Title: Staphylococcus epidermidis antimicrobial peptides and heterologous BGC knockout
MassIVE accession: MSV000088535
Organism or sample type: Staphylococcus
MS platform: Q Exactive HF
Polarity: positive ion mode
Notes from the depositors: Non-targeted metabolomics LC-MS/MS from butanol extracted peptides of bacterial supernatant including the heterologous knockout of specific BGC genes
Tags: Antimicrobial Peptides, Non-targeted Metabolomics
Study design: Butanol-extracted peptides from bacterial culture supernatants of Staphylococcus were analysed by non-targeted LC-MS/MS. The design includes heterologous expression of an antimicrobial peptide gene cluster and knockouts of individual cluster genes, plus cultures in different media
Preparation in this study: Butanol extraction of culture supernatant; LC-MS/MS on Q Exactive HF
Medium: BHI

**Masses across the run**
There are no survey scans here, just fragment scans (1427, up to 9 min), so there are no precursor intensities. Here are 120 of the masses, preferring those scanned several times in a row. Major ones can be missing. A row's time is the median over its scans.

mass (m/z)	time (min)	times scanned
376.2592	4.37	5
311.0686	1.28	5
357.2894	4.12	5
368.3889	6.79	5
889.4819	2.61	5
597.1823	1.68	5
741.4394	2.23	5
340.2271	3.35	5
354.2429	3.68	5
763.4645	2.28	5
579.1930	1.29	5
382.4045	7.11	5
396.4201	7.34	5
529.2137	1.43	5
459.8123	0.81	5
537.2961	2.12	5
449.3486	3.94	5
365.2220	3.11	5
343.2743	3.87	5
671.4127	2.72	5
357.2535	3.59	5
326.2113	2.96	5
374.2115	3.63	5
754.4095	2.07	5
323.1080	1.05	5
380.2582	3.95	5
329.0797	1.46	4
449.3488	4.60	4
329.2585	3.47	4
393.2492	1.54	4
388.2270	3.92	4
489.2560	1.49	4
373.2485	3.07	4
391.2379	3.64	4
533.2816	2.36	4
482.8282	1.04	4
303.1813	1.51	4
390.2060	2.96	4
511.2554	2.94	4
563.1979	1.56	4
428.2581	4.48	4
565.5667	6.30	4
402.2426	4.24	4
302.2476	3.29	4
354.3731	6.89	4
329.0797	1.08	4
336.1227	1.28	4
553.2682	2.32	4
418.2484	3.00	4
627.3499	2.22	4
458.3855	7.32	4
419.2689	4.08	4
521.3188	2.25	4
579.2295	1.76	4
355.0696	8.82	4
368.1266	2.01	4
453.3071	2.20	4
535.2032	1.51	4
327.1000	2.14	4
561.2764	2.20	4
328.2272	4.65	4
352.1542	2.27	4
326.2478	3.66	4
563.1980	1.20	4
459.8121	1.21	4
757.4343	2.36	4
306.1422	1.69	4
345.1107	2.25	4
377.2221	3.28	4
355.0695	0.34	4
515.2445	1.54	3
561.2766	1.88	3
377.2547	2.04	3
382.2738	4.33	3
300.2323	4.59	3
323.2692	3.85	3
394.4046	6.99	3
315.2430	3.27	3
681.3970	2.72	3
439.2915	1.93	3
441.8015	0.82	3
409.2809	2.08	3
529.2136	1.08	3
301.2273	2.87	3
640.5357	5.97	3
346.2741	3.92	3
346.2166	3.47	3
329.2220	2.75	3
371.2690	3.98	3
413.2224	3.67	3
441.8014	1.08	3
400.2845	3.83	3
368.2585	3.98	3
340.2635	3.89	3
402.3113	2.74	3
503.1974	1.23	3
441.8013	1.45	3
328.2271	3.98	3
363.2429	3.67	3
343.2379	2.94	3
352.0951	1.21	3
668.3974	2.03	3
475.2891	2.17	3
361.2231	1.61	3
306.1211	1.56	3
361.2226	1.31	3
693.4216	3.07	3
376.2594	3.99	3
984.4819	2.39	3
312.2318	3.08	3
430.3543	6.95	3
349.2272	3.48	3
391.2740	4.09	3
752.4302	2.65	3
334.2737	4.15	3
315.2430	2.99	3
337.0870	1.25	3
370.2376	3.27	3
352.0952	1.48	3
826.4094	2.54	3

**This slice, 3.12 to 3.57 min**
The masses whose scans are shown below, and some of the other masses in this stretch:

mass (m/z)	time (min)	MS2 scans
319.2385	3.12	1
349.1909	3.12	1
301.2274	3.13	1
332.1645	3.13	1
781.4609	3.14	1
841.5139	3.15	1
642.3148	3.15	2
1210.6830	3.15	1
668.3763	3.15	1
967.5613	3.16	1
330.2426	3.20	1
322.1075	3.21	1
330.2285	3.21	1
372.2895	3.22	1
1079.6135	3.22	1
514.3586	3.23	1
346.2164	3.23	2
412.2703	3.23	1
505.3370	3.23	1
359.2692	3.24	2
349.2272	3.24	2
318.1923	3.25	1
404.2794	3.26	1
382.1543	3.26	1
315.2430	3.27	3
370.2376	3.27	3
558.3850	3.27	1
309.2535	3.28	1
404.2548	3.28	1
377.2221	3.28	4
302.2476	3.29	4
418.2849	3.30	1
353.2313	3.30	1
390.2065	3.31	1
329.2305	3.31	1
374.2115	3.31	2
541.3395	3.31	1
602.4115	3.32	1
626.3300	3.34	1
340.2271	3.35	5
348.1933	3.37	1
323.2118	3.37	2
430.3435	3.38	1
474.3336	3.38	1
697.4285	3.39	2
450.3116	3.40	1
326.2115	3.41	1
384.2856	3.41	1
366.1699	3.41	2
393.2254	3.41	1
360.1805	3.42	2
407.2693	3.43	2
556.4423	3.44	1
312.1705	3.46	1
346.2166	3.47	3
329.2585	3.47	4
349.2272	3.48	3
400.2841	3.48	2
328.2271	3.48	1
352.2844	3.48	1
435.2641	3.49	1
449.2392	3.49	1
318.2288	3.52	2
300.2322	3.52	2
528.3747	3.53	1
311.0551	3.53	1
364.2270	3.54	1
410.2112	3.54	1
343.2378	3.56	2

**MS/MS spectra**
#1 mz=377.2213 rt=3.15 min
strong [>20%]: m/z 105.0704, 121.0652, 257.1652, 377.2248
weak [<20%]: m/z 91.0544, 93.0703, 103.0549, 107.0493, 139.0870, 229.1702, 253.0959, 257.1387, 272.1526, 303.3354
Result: Small ions: 139.0870 C7H11N2O+, 121.0652 C8H9O+, 107.0493 C7H7O+, 105.0704 C8H9+, 103.0549 C8H7+, 93.0703 C7H9+, 91.0544 C7H7+. Ranked ion formulas (unconfirmed): C24H29N2O2+, score 0.24.

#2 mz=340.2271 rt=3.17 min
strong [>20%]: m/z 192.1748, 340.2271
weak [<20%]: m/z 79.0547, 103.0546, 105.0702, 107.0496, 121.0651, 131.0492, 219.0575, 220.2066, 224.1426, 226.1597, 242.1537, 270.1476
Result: Ion formula probably C22H30NO2+.
Peak formulas, by exact mass:
340.2271 = C22H30NO2+ precursor
242.1537 = C16H20NO+ (loss of C6H10O)
226.1597 = C16H20N+
220.2066 = C15H26N+
192.1748 = C13H22N+
131.0492 = C9H7O+
121.0651 = C8H9O+
107.0496 = C7H7O+
105.0702 = C8H9+
103.0546 = C8H7+
79.0547 = C6H7+

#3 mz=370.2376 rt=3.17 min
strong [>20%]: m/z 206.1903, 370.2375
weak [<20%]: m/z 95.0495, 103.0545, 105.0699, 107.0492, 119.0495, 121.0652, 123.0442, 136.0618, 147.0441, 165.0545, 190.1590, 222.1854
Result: Composition C23H32NO3+; not identified further.
Peak formulas, by exact mass:
370.2375 = C23H32NO3+ precursor
222.1854 = C14H24NO+
206.1903 = C14H24N+
190.1590 = C13H20N+
165.0545 = C9H9O3+
147.0441 = C9H7O2+
123.0442 = C7H7O2+
121.0652 = C8H9O+
119.0495 = C8H7O+
107.0492 = C7H7O+
105.0699 = C8H9+
103.0545 = C8H7+

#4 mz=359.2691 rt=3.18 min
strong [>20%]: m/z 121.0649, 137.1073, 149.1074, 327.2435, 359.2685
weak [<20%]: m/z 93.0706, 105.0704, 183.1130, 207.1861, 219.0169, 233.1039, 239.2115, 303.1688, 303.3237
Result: Composition C22H35N2O2+; not identified further.
Peak formulas, by exact mass:
359.2685 = C22H35N2O2+ precursor
327.2435 = C21H31N2O+ (loss of CH4O)
239.2115 = C14H27N2O+
207.1861 = C13H23N2+
149.1074 = C9H13N2+
137.1073 = C8H13N2+
121.0649 = C8H9O+
105.0704 = C8H9+
93.0706 = C7H9+

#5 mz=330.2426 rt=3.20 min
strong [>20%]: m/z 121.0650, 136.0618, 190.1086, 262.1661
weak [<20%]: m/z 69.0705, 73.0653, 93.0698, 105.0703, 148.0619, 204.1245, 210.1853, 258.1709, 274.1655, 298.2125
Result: Ion formula probably C21H32NO2+. Much of the strong signal is not assigned to this ion.

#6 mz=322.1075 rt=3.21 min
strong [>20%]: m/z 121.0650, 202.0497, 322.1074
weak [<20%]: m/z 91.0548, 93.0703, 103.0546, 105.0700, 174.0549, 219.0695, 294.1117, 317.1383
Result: Ion formula probably C19H16NO4+.
Peak formulas, by exact mass:
322.1074 = C19H16NO4+ precursor
202.0497 = C11H8NO3+
174.0549 = C10H8NO2+
121.0650 = C8H9O+
93.0703 = C7H9+

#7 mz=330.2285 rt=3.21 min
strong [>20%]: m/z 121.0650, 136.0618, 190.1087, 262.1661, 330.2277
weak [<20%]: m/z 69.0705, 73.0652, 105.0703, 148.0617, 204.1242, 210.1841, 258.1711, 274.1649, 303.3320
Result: Mass differences fit C5H8 to 262.1661. Small ions: 148.0617 C6H6N5+, 136.0618 C5H6N5+, 121.0650 C8H9O+, 105.0703 C8H9+, 69.0705 C5H9+. Commonly read as 136.0618 (protonated adenine), though other structures fit.

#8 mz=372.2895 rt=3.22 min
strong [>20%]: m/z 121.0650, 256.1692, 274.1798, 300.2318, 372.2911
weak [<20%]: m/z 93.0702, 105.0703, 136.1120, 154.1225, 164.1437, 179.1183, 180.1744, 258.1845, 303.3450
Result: Ion formula probably C24H38NO2+.

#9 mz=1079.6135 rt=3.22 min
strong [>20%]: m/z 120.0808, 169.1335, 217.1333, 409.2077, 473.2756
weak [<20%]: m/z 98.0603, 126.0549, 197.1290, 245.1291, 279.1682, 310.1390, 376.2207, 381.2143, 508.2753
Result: Small ions: 169.1335 C9H17N2O+, 126.0549 C6H8NO2+, 120.0808 C8H10N+, 98.0603 C5H8NO+. Commonly read as 120.0808 (phenylalanine immonium), though other structures fit.

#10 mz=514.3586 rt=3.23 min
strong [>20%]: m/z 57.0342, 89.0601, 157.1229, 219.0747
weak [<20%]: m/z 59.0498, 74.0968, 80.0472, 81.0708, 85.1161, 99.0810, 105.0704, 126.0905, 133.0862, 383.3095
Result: Composition C24H52NO10+; not identified further. Likely class: Organooxygen compounds.
Peak formulas, by exact mass:
157.1229 = C9H17O2+
133.0862 = C6H13O3+
105.0704 = C8H9+
99.0810 = C6H11O+
89.0601 = C4H9O2+
81.0708 = C6H9+
59.0498 = C3H7O+
57.0342 = C3H5O+

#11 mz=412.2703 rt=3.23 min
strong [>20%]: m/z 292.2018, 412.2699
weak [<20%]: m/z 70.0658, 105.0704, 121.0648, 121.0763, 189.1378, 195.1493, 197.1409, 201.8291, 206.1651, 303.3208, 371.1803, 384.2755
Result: Small ions: 121.0763 C7H9N2+, 121.0648 C8H9O+, 105.0704 C8H9+, 70.0658 C4H8N+.

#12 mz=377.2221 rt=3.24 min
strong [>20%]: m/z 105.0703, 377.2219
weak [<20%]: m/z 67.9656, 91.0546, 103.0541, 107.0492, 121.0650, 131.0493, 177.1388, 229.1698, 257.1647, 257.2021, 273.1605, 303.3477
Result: Ranked ion formulas (unconfirmed): C24H29N2O2+, score 0.65. Top candidate: [M+H]+ of C24H28N2O2. Assuming C24H29N2O2+: assigned product ions: 273.1605 C16H21N2O2+, 257.2021 C17H25N2+, 257.1647 C16H21N2O+, 229.1698 C15H21N2+, 177.1388 C11H17N2+, 131.0493 C9H7O+, 121.0650 C8H9O+, 107.0492 C7H7O+, 105.0703 C8H9+, 103.0541 C8H7+, 91.0546 C7H7+.

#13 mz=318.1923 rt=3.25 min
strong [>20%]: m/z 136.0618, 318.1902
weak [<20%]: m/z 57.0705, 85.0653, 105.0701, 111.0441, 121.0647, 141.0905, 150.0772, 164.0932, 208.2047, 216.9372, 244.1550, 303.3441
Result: Small ions: 164.0932 C7H10N5+, 136.0618 C5H6N5+, 111.0441 C6H7O2+, 85.0653 C5H9O+, 57.0705 C4H9+. Commonly read as 136.0618 (protonated adenine), though other structures fit. Ranked ion formulas (unconfirmed): C16H24N5O2+, score 0.26.

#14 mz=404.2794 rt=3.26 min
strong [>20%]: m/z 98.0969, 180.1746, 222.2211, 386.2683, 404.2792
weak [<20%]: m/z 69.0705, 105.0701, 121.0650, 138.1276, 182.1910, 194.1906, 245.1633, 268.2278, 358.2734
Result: Composition C24H38NO4+; not identified further.
Peak formulas, by exact mass:
404.2792 = C24H38NO4+ precursor
268.2278 = C16H30NO2+
194.1906 = C13H24N+
182.1910 = C12H24N+
180.1746 = C12H22N+
138.1276 = C9H16N+
121.0650 = C8H9O+
105.0701 = C8H9+
98.0969 = C6H12N+
69.0705 = C5H9+

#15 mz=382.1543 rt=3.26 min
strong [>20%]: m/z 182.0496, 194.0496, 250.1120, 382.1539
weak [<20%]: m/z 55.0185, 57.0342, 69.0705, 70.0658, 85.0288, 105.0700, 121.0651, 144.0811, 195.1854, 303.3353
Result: Likely CSc1nc(NCC=C(C)C)c2ncn(C3OC(CO)C(O)C3O)c2n1 (C16H23N5O4S, [M+H]+).
Structure candidates for C16H23N5O4S [M+H]+, most likely first:
CSc1nc(NCC=C(C)C)c2ncn(C3OC(CO)C(O)C3O)c2n1: 78%
something else: 22%

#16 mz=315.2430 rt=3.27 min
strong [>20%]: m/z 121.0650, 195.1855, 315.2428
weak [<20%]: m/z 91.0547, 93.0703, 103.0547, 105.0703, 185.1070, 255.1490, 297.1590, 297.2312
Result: Composition C20H31N2O+; not identified further.
Peak formulas, by exact mass:
315.2428 = C20H31N2O+ precursor
195.1855 = C12H23N2+
121.0650 = C8H9O+
105.0703 = C8H9+
93.0703 = C7H9+

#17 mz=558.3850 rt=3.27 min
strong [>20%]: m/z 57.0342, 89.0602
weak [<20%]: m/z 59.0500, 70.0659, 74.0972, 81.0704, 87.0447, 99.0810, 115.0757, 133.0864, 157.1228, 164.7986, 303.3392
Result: Likely formula C26H52O11 ([M+NH4]+, ion C26H56NO11+).
Structure candidates for C26H52O11 [M+NH4]+, most likely first:
C=CCOCC(C)OCC(C)OCC(C)OCCOCCOCCOCCOCCOCCOCCO (in silico): 18%
something else: 82%
Peak formulas, by exact mass:
157.1228 = C9H17O2+
133.0864 = C6H13O3+
115.0757 = C6H11O2+
99.0810 = C6H11O+
89.0602 = C4H9O2+
87.0447 = C4H7O2+
81.0704 = C6H9+
59.0500 = C3H7O+
57.0342 = C3H5O+

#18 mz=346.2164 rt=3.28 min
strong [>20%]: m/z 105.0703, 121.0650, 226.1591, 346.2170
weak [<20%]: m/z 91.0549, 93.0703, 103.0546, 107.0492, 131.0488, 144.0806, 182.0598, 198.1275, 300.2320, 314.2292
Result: Composition C24H28NO+; not identified further.
Peak formulas, by exact mass:
346.2170 = C24H28NO+ precursor
226.1591 = C16H20N+
198.1275 = C14H16N+
121.0650 = C8H9O+
105.0703 = C8H9+
103.0546 = C8H7+
93.0703 = C7H9+
91.0549 = C7H7+

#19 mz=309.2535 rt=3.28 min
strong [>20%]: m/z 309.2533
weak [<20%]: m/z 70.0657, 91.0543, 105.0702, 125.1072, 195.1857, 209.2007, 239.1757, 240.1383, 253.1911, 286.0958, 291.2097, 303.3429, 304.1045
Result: Ion formula probably C18H33N2O2+.
Peak formulas, by exact mass:
309.2533 = C18H33N2O2+ precursor
253.1911 = C14H25N2O2+ (loss of C4H8)
239.1757 = C13H23N2O2+ (loss of C5H10)
195.1857 = C12H23N2+
125.1072 = C7H13N2+
105.0702 = C8H9+
91.0543 = C7H7+
70.0657 = C4H8N+

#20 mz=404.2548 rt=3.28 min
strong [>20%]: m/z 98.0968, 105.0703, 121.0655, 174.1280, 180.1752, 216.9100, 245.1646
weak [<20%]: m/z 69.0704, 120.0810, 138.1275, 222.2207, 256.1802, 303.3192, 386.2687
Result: Small ions: 174.1280 C12H16N+, 121.0655 C8H9O+, 120.0810 C8H10N+, 105.0703 C8H9+, 98.0968 C6H12N+, 69.0704 C5H9+.

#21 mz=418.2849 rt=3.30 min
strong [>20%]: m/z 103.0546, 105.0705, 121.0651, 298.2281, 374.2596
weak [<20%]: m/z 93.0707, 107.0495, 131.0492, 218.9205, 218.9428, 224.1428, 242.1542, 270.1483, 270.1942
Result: Ranked ion formulas (unconfirmed): C27H36N3O+, score 0.86. Top candidate: [M+H]+ of C27H35N3O. Assuming C27H36N3O+: assigned product ions: 374.2596 C25H32N3+, 298.2281 C19H28N3+, 242.1542 C16H20NO+, 131.0492 C9H7O+, 121.0651 C8H9O+, 107.0495 C7H7O+, 105.0705 C8H9+, 103.0546 C8H7+, 93.0707 C7H9+.

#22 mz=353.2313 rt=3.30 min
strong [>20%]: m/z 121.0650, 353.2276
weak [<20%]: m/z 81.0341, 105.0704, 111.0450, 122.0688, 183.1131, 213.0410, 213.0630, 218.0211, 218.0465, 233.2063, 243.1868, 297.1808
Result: Small ions: 121.0650 C8H9O+, 105.0704 C8H9+, 81.0341 C5H5O+.

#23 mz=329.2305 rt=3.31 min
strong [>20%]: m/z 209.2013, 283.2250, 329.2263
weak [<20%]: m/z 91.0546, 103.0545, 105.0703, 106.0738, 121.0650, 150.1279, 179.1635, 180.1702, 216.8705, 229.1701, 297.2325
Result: Mass differences fit CH2O2 to 283.2250. Small ions: 150.1279 C10H16N+, 121.0650 C8H9O+, 105.0703 C8H9+, 103.0545 C8H7+, 91.0546 C7H7+.

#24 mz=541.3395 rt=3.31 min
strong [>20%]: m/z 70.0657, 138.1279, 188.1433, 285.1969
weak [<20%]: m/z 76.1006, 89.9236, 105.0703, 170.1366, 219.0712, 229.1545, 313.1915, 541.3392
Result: Small ions: 138.1279 C9H16N+, 105.0703 C8H9+, 70.0657 C4H8N+. Commonly read as 70.0657 (proline immonium), though other structures fit.

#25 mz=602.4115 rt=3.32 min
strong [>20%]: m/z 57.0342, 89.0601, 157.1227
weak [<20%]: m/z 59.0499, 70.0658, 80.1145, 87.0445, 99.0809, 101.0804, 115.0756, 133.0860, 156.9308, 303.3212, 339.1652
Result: Likely formula C28H56O12 ([M+NH4]+, ion C28H60NO12+).
Structure candidates for C28H56O12 [M+NH4]+, most likely first:
C=CCOCC(C)OCC(C)OCC(C)OCCOCCOCCOCCOCCOCCOCCOCCO (in silico): 16%
something else: 84%
Peak formulas, by exact mass:
157.1227 = C9H17O2+
133.0860 = C6H13O3+
115.0756 = C6H11O2+
99.0809 = C6H11O+
89.0601 = C4H9O2+
87.0445 = C4H7O2+
59.0499 = C3H7O+
57.0342 = C3H5O+

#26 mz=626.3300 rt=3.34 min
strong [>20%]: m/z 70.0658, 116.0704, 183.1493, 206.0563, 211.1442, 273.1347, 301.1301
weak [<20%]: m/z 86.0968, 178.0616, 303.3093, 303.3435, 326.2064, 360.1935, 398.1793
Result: Likely formula C31H43N7O7 ([M+H]+, ion C31H44N7O7+).
Peak formulas, by exact mass:
398.1793 = C15H24N7O6+
301.1301 = C15H17N4O3+
211.1442 = C11H19N2O2+
206.0563 = C9H8N3O3+
183.1493 = C10H19N2O+
178.0616 = C8H8N3O2+
116.0704 = C5H10NO2+
86.0968 = C5H12N+
70.0658 = C4H8N+

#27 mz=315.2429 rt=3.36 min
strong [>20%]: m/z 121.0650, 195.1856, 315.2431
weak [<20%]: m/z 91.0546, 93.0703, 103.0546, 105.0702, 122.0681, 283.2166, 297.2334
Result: Composition C20H31N2O+; not identified further.
Peak formulas, by exact mass:
315.2431 = C20H31N2O+ precursor
195.1856 = C12H23N2+
121.0650 = C8H9O+
105.0702 = C8H9+
93.0703 = C7H9+

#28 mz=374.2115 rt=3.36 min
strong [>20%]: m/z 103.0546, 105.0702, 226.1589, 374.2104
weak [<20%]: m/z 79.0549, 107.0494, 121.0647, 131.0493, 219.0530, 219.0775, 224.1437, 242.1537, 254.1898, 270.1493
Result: Composition C25H28NO2+; not identified further.
Peak formulas, by exact mass:
374.2104 = C25H28NO2+ precursor
270.1493 = C17H20NO2+
242.1537 = C16H20NO+
226.1589 = C16H20N+
224.1437 = C16H18N+
131.0493 = C9H7O+
121.0647 = C8H9O+
107.0494 = C7H7O+
105.0702 = C8H9+
103.0546 = C8H7+
79.0549 = C6H7+

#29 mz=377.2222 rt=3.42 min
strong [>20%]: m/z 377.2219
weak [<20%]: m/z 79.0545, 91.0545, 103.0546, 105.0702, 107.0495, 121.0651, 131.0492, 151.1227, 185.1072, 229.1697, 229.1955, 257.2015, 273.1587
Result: Ion formula probably C24H29N2O2+. This scan alone may not settle the call.
Peak formulas, by exact mass:
377.2219 = C24H29N2O2+ precursor
257.2015 = C17H25N2+
229.1955 = C17H25+
229.1697 = C15H21N2+
185.1072 = C12H13N2+
151.1227 = C9H15N2+
131.0492 = C9H7O+
121.0651 = C8H9O+
107.0495 = C7H7O+
105.0702 = C8H9+
103.0546 = C8H7+
91.0545 = C7H7+
79.0545 = C6H7+

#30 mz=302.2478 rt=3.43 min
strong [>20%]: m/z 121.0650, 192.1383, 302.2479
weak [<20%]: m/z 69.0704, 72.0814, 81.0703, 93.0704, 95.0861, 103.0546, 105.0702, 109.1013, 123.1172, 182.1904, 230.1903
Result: Composition C20H32NO+; not identified further.
Peak formulas, by exact mass:
302.2479 = C20H32NO+ precursor
192.1383 = C12H18NO+
182.1904 = C12H24N+
121.0650 = C8H9O+
105.0702 = C8H9+
72.0814 = C4H10N+

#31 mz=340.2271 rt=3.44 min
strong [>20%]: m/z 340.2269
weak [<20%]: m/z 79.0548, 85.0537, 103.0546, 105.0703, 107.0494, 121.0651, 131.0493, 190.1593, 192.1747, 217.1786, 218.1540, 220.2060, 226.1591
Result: Ion formula probably C22H30NO2+.
Peak formulas, by exact mass:
340.2269 = C22H30NO2+ precursor
226.1591 = C16H20N+
220.2060 = C15H26N+
218.1540 = C14H20NO+
192.1747 = C13H22N+
190.1593 = C13H20N+
131.0493 = C9H7O+
121.0651 = C8H9O+
107.0494 = C7H7O+
105.0703 = C8H9+
103.0546 = C8H7+
79.0548 = C6H7+

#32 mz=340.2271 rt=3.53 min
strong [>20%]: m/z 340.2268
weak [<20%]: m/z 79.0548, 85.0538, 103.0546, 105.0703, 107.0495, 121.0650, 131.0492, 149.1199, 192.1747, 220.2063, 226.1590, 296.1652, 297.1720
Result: Ion formula probably C22H30NO2+.
Peak formulas, by exact mass:
340.2268 = C22H30NO2+ precursor
296.1652 = C19H22NO2+ (loss of C3H8)
226.1590 = C16H20N+
220.2063 = C15H26N+
192.1747 = C13H22N+
131.0492 = C9H7O+
121.0650 = C8H9O+
107.0495 = C7H7O+
105.0703 = C8H9+
103.0546 = C8H7+
79.0548 = C6H7+

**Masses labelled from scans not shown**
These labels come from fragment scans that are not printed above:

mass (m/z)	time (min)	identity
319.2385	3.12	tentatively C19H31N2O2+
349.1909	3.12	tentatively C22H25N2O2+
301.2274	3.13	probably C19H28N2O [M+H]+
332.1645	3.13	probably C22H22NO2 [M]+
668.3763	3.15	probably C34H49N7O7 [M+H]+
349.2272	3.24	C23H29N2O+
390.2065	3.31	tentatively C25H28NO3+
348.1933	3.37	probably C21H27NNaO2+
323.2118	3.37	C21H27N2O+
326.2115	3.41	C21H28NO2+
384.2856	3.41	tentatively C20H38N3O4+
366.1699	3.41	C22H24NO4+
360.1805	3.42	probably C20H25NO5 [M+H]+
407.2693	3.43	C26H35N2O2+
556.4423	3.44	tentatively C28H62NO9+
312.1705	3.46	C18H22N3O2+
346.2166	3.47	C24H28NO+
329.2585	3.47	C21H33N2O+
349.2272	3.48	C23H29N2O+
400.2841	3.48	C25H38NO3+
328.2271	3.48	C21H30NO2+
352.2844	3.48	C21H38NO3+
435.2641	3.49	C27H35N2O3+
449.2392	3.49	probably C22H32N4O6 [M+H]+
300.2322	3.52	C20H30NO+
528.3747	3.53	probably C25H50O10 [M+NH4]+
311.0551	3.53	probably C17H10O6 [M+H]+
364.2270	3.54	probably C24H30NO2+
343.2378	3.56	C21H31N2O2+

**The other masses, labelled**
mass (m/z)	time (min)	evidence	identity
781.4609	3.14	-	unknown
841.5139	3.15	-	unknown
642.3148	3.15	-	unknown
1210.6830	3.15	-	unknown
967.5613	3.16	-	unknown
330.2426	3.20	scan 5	tentatively C21H32NO2+ (the spectrum may be mixed)
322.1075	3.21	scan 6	tentatively C19H16NO4+
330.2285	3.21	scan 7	unknown
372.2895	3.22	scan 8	tentatively C24H38NO2+
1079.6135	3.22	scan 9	unknown
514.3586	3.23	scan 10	C24H52NO10+
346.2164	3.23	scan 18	C24H28NO+
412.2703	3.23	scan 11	unknown
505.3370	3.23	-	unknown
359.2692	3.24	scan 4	C22H35N2O2+
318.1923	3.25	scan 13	unknown
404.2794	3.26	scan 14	C24H38NO4+
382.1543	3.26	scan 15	likely CSc1nc(NCC=C(C)C)c2ncn(C3OC(CO)C(O)C3O)c2n1, C16H23N5O4S [M+H]+
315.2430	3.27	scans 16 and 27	C20H31N2O+
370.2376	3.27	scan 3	C23H32NO3+
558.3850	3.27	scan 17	probably C26H52O11 [M+NH4]+
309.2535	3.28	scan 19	tentatively C18H33N2O2+
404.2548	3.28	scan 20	unknown
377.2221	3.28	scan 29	tentatively C24H29N2O2+
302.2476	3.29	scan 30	C20H32NO+
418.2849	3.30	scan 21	unknown
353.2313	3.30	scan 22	unknown
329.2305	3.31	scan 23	unknown
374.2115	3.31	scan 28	C25H28NO2+
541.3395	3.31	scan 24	unknown
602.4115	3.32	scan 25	probably C28H56O12 [M+NH4]+
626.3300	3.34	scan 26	probably C31H43N7O7 [M+H]+
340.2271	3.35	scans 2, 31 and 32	tentatively C22H30NO2+
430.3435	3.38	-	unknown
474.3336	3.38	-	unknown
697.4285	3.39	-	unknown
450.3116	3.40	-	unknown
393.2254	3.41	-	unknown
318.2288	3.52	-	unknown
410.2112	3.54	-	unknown